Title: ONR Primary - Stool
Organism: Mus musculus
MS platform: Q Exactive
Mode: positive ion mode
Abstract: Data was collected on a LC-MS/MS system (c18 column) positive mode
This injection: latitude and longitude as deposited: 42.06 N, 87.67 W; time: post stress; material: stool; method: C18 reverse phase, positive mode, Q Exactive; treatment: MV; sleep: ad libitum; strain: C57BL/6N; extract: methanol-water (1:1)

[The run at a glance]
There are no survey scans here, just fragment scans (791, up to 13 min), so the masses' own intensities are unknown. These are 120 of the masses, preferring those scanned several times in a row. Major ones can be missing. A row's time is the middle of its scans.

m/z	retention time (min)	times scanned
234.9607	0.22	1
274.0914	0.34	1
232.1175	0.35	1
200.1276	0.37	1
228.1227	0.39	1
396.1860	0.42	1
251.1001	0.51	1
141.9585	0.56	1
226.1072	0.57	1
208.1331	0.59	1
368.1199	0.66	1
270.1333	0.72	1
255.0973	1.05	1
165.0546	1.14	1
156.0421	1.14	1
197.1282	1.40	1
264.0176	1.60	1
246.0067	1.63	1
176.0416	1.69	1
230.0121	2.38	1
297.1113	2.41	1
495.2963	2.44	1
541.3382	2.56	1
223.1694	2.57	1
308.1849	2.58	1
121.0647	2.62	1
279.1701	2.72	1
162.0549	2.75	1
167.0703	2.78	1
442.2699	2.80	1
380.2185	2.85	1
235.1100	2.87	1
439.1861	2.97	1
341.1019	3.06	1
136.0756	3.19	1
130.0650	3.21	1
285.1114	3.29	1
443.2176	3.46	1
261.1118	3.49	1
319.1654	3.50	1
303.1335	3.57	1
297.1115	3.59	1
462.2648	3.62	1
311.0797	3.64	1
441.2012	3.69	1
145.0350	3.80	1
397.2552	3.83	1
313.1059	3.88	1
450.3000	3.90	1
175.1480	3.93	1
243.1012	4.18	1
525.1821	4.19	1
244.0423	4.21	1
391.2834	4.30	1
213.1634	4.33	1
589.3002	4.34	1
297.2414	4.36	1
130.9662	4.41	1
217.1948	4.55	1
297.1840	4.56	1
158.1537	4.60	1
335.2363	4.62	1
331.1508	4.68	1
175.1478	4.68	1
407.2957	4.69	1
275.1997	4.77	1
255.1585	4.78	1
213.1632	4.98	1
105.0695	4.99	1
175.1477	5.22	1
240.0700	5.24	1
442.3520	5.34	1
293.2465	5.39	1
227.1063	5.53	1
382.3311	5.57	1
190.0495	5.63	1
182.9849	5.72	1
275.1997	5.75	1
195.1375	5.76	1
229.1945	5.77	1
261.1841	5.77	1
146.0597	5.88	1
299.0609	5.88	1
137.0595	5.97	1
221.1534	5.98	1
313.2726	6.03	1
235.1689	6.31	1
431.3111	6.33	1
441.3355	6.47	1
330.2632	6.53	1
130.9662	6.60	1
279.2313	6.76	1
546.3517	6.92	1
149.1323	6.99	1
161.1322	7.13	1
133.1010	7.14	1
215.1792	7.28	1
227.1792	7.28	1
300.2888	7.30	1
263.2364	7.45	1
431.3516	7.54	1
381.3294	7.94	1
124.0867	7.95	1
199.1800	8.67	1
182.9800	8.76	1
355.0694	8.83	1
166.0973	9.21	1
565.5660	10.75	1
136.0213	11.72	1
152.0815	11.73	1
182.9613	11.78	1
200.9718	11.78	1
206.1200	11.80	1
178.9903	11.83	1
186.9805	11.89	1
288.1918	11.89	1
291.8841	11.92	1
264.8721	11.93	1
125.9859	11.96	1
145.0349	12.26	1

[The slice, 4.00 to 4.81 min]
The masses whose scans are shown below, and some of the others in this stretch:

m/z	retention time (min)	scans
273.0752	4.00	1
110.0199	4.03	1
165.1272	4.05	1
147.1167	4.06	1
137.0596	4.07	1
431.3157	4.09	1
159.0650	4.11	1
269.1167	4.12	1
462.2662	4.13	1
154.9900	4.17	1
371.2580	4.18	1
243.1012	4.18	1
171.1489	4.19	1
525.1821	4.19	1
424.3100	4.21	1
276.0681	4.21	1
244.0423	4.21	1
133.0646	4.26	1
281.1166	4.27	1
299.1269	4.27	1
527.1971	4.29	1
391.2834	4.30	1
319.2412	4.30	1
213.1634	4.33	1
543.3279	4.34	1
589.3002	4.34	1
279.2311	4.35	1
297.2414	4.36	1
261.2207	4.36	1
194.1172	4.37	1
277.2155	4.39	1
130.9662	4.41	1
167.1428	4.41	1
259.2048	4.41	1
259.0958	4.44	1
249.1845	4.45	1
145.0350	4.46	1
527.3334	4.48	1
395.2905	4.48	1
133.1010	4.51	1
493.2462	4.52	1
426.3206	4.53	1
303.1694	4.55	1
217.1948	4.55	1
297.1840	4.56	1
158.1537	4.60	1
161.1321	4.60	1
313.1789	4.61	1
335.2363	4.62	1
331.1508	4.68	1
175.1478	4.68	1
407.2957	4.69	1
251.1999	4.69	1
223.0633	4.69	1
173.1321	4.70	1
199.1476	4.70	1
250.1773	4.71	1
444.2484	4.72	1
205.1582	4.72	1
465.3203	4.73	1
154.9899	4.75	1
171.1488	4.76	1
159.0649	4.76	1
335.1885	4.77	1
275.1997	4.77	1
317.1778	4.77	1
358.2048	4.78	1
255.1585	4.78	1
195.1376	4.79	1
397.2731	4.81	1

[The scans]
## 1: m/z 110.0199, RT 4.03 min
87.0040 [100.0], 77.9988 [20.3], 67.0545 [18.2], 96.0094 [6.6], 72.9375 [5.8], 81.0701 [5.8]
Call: Unknown.

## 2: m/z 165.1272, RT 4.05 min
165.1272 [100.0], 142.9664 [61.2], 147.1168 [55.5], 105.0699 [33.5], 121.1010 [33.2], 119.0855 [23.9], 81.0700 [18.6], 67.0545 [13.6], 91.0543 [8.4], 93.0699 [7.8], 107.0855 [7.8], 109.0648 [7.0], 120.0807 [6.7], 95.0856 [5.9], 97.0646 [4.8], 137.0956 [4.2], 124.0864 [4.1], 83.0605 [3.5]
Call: Losses from the precursor: H2O to 147.1168, C2H6O to 119.0855, C4H8 to 109.0648. Fragments with one fitting formula: 147.1168 C11H15+, 124.0864 C6H10N3+, 121.1010 C9H13+, 120.0807 C8H10N+, 119.0855 C9H11+, 109.0648 C7H9O+, 107.0855 C8H11+, 105.0699 C8H9+, 97.0646 C6H9O+, 95.0856 C7H11+, 93.0699 C7H9+, 91.0543 C7H7+, 81.0700 C6H9+, 67.0545 C5H7+.

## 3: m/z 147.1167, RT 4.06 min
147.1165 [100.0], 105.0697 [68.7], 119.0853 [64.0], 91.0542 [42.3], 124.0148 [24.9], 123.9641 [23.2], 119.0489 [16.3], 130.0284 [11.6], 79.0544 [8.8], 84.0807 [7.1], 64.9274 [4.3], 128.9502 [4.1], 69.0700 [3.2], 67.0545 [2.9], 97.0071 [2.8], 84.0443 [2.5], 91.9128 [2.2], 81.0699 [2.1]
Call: Losses from the precursor: C2H4 to 119.0853, C3H6 to 105.0697, C4H8 to 91.0542, C5H8 to 79.0544. Fragments with one fitting formula: 119.0853 C9H11+, 105.0697 C8H9+, 91.0542 C7H7+, 79.0544 C6H7+. Often a marker: 91.0542 (benzyl or tropylium); isomers are possible.

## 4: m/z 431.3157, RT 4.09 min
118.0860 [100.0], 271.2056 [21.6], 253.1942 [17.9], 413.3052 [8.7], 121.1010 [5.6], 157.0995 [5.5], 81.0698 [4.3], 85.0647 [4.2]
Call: Ion formula probably C27H43O4+. A better scan would help confirm this. Much of the strong signal is not assigned to this ion.

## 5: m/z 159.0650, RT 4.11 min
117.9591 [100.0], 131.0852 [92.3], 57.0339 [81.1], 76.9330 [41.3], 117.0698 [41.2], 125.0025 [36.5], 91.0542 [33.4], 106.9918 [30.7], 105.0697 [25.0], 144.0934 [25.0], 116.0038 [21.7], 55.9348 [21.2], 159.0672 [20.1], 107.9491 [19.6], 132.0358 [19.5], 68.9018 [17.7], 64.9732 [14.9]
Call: Ion formula probably C7H11O4+. A better scan would help confirm this.

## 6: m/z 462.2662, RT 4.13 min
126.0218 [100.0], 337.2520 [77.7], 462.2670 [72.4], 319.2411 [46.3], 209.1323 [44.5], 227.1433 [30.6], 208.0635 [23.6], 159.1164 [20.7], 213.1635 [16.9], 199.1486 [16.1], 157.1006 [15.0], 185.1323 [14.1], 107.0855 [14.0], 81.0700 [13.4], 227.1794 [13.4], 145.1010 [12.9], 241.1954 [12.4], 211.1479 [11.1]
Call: Ion formula probably C26H40NO4S+. Confidence 0.64.
Fragment ions:
  81.0700 C6H9+
  107.0855 C8H11+
  126.0218 C2H8NO3S+
  145.1010 C11H13+
  157.1006 C12H13+
  159.1164 C12H15+
  185.1323 C14H17+
  199.1486 C15H19+
  208.0635 C7H14NO4S+
  209.1323 C16H17+
  211.1479 C16H19+
  213.1635 C16H21+
  227.1433 C16H19O+
  227.1794 C17H23+
  241.1954 C18H25+
  319.2411 C24H31+
  337.2520 C24H33O+
  462.2670 C26H40NO4S+ (precursor)

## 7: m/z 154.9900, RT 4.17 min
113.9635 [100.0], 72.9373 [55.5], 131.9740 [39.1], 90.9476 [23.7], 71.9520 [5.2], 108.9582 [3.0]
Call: Reads as inorganic or metal-containing ion. Confidence 0.80.

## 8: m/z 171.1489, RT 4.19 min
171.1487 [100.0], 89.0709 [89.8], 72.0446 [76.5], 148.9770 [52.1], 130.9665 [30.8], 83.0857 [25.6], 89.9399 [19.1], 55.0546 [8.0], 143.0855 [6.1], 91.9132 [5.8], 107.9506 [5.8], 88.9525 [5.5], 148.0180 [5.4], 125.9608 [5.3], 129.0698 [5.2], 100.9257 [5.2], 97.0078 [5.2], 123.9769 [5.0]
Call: Tentatively 3-Cyclohexyl-1,1-dimethylurea, CN(C)C(=O)NC1CCCCC1 (C9H18N2O, [M+H]+). Confidence 0.59.
Fragment ions:
  55.0546 C4H7+
  72.0446 C3H6NO+
  83.0857 C6H11+
  89.0709 C3H9N2O+
  171.1487 C9H19N2O+ (precursor)
Structure candidates for C9H18N2O [M+H]+, most likely first:
  3-Cyclohexyl-1,1-dimethylurea, CN(C)C(=O)NC1CCCCC1, p=59%
  none of these, p=41%

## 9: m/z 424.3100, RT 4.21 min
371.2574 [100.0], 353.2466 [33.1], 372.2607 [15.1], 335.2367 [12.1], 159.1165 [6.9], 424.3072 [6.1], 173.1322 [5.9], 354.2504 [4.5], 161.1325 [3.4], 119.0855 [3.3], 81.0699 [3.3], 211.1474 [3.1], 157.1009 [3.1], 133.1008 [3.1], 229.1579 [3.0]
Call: Fragments with one fitting formula: 173.1322 C13H17+, 159.1165 C12H15+.

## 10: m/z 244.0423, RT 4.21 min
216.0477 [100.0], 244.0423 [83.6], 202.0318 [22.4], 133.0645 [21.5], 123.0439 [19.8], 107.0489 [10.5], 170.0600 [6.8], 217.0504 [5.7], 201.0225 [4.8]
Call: Ion formula probably C13H10NO2S+. Confidence 0.78.
Fragment ions:
  107.0489 C7H7O+
  123.0439 C7H7O2+
  170.0600 C11H8NO+
  202.0318 C11H8NOS+
  216.0477 C12H10NOS+
  244.0423 C13H10NO2S+ (precursor)

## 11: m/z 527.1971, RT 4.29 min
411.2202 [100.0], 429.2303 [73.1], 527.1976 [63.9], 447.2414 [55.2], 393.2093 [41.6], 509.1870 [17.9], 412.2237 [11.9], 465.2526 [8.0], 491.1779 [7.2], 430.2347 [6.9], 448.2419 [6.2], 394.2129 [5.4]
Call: Losses from the precursor: H2O to 509.1870, SO3 to 447.2414.

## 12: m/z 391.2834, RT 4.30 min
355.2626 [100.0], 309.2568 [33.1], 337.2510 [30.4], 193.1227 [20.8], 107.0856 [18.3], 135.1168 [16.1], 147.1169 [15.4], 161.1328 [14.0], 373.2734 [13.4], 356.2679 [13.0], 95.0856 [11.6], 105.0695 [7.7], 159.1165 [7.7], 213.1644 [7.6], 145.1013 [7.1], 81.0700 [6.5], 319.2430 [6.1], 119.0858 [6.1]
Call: C24H39O4+; most likely C24H38O4 as [M+H]+. No structure assigned. Confidence 0.89. Likely class: Steroids and steroid derivatives.
Fragment ions:
  81.0700 C6H9+
  95.0856 C7H11+
  105.0695 C8H9+
  107.0856 C8H11+
  119.0858 C9H11+
  135.1168 C10H15+
  145.1013 C11H13+
  147.1169 C11H15+
  159.1165 C12H15+
  161.1328 C12H17+
  193.1227 C12H17O2+
  213.1644 C16H21+
  309.2568 C23H33+
  319.2430 C24H31+
  337.2510 C24H33O+
  355.2626 C24H35O2+
  373.2734 C24H37O3+

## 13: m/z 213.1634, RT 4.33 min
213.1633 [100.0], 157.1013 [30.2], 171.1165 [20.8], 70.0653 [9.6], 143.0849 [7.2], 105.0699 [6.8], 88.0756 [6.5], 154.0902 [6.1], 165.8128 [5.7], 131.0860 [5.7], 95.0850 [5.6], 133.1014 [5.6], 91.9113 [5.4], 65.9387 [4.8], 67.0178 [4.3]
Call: Losses from the precursor: C3H6 to 171.1165, C4H8 to 157.1013, C3H9N to 154.0902. Fragments with one fitting formula: 171.1165 C13H15+, 157.1013 C12H13+, 143.0849 C11H11+, 133.1014 C10H13+, 131.0860 C10H11+, 105.0699 C8H9+, 95.0850 C7H11+.

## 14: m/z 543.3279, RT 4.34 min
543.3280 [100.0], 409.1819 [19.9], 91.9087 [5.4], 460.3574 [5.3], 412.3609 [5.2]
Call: Ion formula probably C30H48NaO7+. A better scan would help confirm this.

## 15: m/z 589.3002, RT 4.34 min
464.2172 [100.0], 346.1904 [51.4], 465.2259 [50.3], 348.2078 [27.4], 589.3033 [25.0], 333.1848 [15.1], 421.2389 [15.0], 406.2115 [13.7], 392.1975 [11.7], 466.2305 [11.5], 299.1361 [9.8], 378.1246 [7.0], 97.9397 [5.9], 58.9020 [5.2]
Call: C33H41N4O6+; most likely C33H40N4O6 as [M+H]+. No structure assigned. Confidence 0.84. Likely class: Tetrapyrroles and derivatives.
Fragment ions:
  333.1848 C23H25O2+
  346.1904 C22H24N3O+
  406.2115 C24H28N3O3+
  421.2389 C28H29N4+
  464.2172 C26H30N3O5+
  465.2259 C28H33O6+
  589.3033 C33H41N4O6+ (precursor)
Structure candidates for C33H40N4O6 [M+H]+, most likely first:
  CC=C1C(=CC2=NC(=Cc3[nH]c(CC4NC(=O)C(CC)=C4C)c(C)c3CCC(=O)O)C(CCC(=O)O)=C2C)NC(=O)C1C (in silico), p=13%
  none of these, p=87%

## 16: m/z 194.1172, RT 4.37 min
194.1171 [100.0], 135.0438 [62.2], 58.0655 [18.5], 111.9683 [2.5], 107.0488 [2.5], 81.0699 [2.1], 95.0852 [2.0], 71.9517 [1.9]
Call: Tentatively (4-carboxyphenyl)methyl-trimethylazanium, C[N+](C)(C)Cc1ccc(C(=O)O)cc1 or a related isomer (C11H16NO2, [M]+). Confidence 0.52.
Fragment ions:
  58.0655 C3H8N+
  135.0438 C8H7O2+
  194.1171 C11H16NO2+ (precursor)
Structure candidates for C11H16NO2 [M]+, most likely first:
  (4-carboxyphenyl)methyl-trimethylazanium, C[N+](C)(C)Cc1ccc(C(=O)O)cc1, p=50%
  (3-carboxyphenyl)methyl-trimethylazanium, C[N+](C)(C)Cc1cccc(C(=O)O)c1, p=6%
  none of these, p=44%

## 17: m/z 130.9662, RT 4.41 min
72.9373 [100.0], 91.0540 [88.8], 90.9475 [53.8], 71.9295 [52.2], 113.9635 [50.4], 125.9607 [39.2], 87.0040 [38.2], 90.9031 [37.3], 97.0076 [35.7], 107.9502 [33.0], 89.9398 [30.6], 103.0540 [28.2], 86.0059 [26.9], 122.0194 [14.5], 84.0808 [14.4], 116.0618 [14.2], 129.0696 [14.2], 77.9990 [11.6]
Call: Reads as inorganic or metal-containing ion. Confidence 0.80.

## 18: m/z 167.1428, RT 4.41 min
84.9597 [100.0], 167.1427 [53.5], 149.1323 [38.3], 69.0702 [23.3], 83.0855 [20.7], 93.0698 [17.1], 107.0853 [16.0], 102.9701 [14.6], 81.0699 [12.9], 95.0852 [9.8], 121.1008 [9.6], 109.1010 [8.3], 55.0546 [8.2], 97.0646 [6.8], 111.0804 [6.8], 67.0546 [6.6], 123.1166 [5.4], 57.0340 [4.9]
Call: The ion is C11H19O+. Confidence 1.00.
Fragment ions:
  55.0546 C4H7+
  57.0340 C3H5O+
  67.0546 C5H7+
  69.0702 C5H9+
  81.0699 C6H9+
  83.0855 C6H11+
  93.0698 C7H9+
  95.0852 C7H11+
  97.0646 C6H9O+
  107.0853 C8H11+
  109.1010 C8H13+
  111.0804 C7H11O+
  121.1008 C9H13+
  123.1166 C9H15+
  149.1323 C11H17+
  167.1427 C11H19O+ (precursor)

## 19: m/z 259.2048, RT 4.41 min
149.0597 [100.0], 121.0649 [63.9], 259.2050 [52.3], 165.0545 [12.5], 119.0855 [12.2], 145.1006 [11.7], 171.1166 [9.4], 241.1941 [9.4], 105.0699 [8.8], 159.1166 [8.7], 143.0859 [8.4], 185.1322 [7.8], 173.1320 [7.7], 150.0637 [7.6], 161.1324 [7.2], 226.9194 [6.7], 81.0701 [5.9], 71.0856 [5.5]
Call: Ion formula probably C18H27O+.

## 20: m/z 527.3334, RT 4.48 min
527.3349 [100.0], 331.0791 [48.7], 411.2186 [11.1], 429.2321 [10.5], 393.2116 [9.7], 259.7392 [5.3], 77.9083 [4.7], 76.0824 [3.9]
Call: Ion formula probably C30H48NaO6+. A better scan would help confirm this.

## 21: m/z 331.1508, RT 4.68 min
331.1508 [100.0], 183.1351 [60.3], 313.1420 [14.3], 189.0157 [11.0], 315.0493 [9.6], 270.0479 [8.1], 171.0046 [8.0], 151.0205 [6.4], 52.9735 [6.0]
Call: Ion formula probably C17H24NaO5+. Confidence 0.86.
Fragment ions:
  183.1351 C9H20NaO2+
  189.0157 C8H6NaO4+
  313.1420 C17H22NaO4+
  331.1508 C17H24NaO5+ (precursor)
Structure candidates for C17H24O5 [M+Na]+, most likely first:
  2-(5-hydroxy-7-methyloctoxy)carbonylbenzoic acid, CC(C)CC(O)CCCCOC(=O)c1ccccc1C(=O)O, p=10%
  2-(1-hydroxy-7-methyloctoxy)carbonylbenzoic acid, CC(C)CCCCCC(O)OC(=O)c1ccccc1C(=O)O, p=7%
  Mono-hydroxy-isononyl phthalate, CC(O)CCC(C)CCCOC(=O)c1ccccc1C(=O)O, p=6%
  CCCCCC(O)CCCOC(=O)c1ccccc1C(=O)O (in silico), p=6%
  none of these, p=71%

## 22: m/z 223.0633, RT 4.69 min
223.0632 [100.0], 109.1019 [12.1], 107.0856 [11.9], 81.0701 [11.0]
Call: Reads as inorganic or metal-containing ion. A better scan would help confirm this. Confidence 0.78.

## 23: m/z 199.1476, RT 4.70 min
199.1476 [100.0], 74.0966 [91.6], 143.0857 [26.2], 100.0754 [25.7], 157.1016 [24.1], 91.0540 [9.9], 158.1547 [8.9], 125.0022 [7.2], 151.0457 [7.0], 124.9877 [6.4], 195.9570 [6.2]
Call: Ion formula probably C15H19+.

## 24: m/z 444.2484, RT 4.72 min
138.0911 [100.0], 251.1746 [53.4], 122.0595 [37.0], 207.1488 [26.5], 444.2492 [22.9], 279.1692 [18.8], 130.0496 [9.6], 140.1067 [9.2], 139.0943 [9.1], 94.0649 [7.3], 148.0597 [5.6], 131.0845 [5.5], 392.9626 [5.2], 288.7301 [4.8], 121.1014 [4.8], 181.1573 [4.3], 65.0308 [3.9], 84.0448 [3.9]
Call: Candidate ion formulas, none certain: C24H34N3O5+ 0.72. The first would be C24H33N3O5 as [M+H]+. If C24H34N3O5+: fragment formulas: 279.1692 C15H23N2O3+, 251.1746 C14H23N2O2+, 207.1488 C12H19N2O+, 148.0597 C5H10NO4+, 140.1067 C8H14NO+, 138.0911 C8H12NO+, 131.0845 C10H11+, 130.0496 C5H8NO3+, 122.0595 C7H8NO+, 121.1014 C9H13+, 94.0649 C6H8N+.

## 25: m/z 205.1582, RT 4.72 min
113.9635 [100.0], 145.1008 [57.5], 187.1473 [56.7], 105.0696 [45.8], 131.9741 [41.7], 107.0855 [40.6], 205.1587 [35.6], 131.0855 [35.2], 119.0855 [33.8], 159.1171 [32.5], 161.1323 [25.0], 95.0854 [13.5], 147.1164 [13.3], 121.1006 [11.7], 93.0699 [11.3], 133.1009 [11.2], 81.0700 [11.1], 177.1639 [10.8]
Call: The ion is C14H21O+. Confidence 1.00.
Fragment ions:
  81.0700 C6H9+
  93.0699 C7H9+
  95.0854 C7H11+
  105.0696 C8H9+
  107.0855 C8H11+
  119.0855 C9H11+
  121.1006 C9H13+
  131.0855 C10H11+
  133.1009 C10H13+
  145.1008 C11H13+
  147.1164 C11H15+
  159.1171 C12H15+
  161.1323 C12H17+
  177.1639 C13H21+
  187.1473 C14H19+
  205.1587 C14H21O+ (precursor)

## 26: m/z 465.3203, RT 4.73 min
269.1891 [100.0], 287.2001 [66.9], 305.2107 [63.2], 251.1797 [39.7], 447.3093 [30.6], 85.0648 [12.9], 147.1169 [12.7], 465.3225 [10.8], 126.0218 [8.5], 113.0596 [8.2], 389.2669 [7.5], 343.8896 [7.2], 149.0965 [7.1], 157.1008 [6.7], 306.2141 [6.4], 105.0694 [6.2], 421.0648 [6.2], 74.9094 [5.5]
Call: C27H45O6+; most likely C27H44O6 as [M+H]+. No structure assigned. Confidence 0.95. Likely class: Steroids and steroid derivatives.
Fragment ions:
  85.0648 C5H9O+
  105.0694 C8H9+
  113.0596 C6H9O2+
  147.1169 C11H15+
  149.0965 C10H13O+
  157.1008 C12H13+
  251.1797 C19H23+
  287.2001 C19H27O2+
  305.2107 C19H29O3+
  389.2669 C24H37O4+
  447.3093 C27H43O5+
  465.3225 C27H45O6+ (precursor)
Structure candidates for C27H44O6 [M+H]+, most likely first:
  atroviolacegenin, CC1C2C(CC3C4CC(O)C5CC(O)C(O)CC5(C)C4CCC32C)OC12CCC(CO)CO2, p=30%
  none of these, p=70%

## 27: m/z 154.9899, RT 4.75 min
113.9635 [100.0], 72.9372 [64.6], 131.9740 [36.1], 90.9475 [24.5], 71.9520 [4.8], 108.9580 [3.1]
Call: Reads as inorganic or metal-containing ion. Confidence 0.80.

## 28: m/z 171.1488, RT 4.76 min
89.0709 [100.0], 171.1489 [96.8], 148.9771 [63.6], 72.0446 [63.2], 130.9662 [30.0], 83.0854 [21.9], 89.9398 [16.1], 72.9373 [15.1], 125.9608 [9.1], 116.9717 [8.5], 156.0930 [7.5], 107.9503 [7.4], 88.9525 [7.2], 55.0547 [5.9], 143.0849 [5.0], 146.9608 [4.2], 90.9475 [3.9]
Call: Tentatively 3-Cyclohexyl-1,1-dimethylurea, CN(C)C(=O)NC1CCCCC1 (C9H18N2O, [M+H]+). Confidence 0.59.
Fragment ions:
  55.0547 C4H7+
  72.0446 C3H6NO+
  83.0854 C6H11+
  89.0709 C3H9N2O+
  171.1489 C9H19N2O+ (precursor)
Structure candidates for C9H18N2O [M+H]+, most likely first:
  3-Cyclohexyl-1,1-dimethylurea, CN(C)C(=O)NC1CCCCC1, p=59%
  none of these, p=41%

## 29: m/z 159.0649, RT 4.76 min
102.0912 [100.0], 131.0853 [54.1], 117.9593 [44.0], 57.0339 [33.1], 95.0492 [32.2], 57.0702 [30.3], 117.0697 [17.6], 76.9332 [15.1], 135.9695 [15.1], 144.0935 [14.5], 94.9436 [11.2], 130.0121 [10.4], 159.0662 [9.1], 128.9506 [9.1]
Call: Reads as inorganic or metal-containing ion. A better scan would help confirm this. Confidence 0.78.

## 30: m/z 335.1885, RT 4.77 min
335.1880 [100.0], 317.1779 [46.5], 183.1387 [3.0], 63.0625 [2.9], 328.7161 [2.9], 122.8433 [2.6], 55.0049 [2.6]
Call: Ion formula probably C19H28ClN2O+. A better scan would help confirm this. Confidence 0.81.
Fragment ions:
  317.1779 C19H26ClN2+
  335.1880 C19H28ClN2O+ (precursor)

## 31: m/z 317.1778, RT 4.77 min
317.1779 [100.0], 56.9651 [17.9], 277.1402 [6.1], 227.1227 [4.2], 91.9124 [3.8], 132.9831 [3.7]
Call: Ion formula probably C19H26ClN2+. This ion alone may not settle the call.

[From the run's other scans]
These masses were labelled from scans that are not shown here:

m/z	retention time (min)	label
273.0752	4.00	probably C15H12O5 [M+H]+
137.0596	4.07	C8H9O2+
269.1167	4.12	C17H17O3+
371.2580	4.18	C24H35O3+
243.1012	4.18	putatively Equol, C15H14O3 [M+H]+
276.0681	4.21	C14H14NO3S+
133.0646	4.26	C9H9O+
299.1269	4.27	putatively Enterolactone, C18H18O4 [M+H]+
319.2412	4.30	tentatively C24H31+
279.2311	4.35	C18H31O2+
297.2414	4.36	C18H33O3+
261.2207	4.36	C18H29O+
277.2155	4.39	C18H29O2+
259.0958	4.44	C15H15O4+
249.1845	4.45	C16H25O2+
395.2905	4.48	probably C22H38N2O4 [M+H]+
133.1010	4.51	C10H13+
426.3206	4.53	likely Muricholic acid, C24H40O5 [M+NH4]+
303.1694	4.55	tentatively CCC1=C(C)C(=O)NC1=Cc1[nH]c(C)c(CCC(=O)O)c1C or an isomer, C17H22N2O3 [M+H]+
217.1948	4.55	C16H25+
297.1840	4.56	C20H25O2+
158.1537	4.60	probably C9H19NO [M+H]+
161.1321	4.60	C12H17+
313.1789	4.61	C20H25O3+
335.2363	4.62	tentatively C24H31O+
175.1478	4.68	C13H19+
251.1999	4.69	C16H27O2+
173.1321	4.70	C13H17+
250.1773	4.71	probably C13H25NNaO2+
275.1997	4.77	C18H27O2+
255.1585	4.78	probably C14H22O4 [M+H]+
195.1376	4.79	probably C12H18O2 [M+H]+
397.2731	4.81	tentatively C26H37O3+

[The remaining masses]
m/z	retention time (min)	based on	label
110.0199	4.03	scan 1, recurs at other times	no label (perhaps background, or a peak's tail)
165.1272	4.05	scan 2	no label
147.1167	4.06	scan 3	no label
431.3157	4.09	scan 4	tentatively C27H43O4+ (the spectrum may be mixed)
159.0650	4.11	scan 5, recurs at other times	tentatively C7H11O4+ (perhaps background, or a peak's tail)
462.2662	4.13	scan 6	tentatively C26H40NO4S+
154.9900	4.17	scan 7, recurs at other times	probably an inorganic or metal-containing ion (perhaps background, or a peak's tail)
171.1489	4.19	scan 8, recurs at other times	tentatively 3-Cyclohexyl-1,1-dimethylurea, C9H18N2O [M+H]+ (perhaps background, or a peak's tail)
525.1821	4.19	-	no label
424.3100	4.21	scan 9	no label
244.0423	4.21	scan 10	tentatively C13H10NO2S+
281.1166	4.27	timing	probably [M+H-H2O]+ of the molecule that gives 299.1269 (putatively Enterolactone)
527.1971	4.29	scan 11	no label
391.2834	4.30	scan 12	probably C24H38O4 [M+H]+
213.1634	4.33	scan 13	no label
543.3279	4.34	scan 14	tentatively C30H48NaO7+
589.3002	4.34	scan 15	probably C33H40N4O6 [M+H]+
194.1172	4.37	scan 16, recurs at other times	tentatively (4-carboxyphenyl)methyl-trimethylazanium or an isomer, C11H16NO2 [M]+, usually a lab contaminant (perhaps background, or a peak's tail)
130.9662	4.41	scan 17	probably an inorganic or metal-containing ion
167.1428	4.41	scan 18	C11H19O+
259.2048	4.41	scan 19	tentatively C18H27O+
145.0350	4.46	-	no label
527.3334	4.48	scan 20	tentatively C30H48NaO6+
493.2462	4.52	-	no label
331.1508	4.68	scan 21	tentatively C17H24NaO5+
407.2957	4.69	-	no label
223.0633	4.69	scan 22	probably an inorganic or metal-containing ion
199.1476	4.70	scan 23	tentatively C15H19+
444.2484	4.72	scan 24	no label
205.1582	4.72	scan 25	C14H21O+
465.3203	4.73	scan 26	probably C27H44O6 [M+H]+
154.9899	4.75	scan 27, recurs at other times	probably an inorganic or metal-containing ion (perhaps background, or a peak's tail)
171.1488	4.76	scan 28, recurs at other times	tentatively 3-Cyclohexyl-1,1-dimethylurea, C9H18N2O [M+H]+ (perhaps background, or a peak's tail)
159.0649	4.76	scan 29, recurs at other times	probably an inorganic or metal-containing ion (perhaps background, or a peak's tail)
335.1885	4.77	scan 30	tentatively C19H28ClN2O+
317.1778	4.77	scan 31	tentatively C19H26ClN2+
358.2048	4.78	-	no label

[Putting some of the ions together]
- At 4.27 min, 2 masses probably come from one molecule, putatively Enterolactone (C18H18O4): 299.1269 [M+H]+ and 281.1166 [M+H-H2O]+.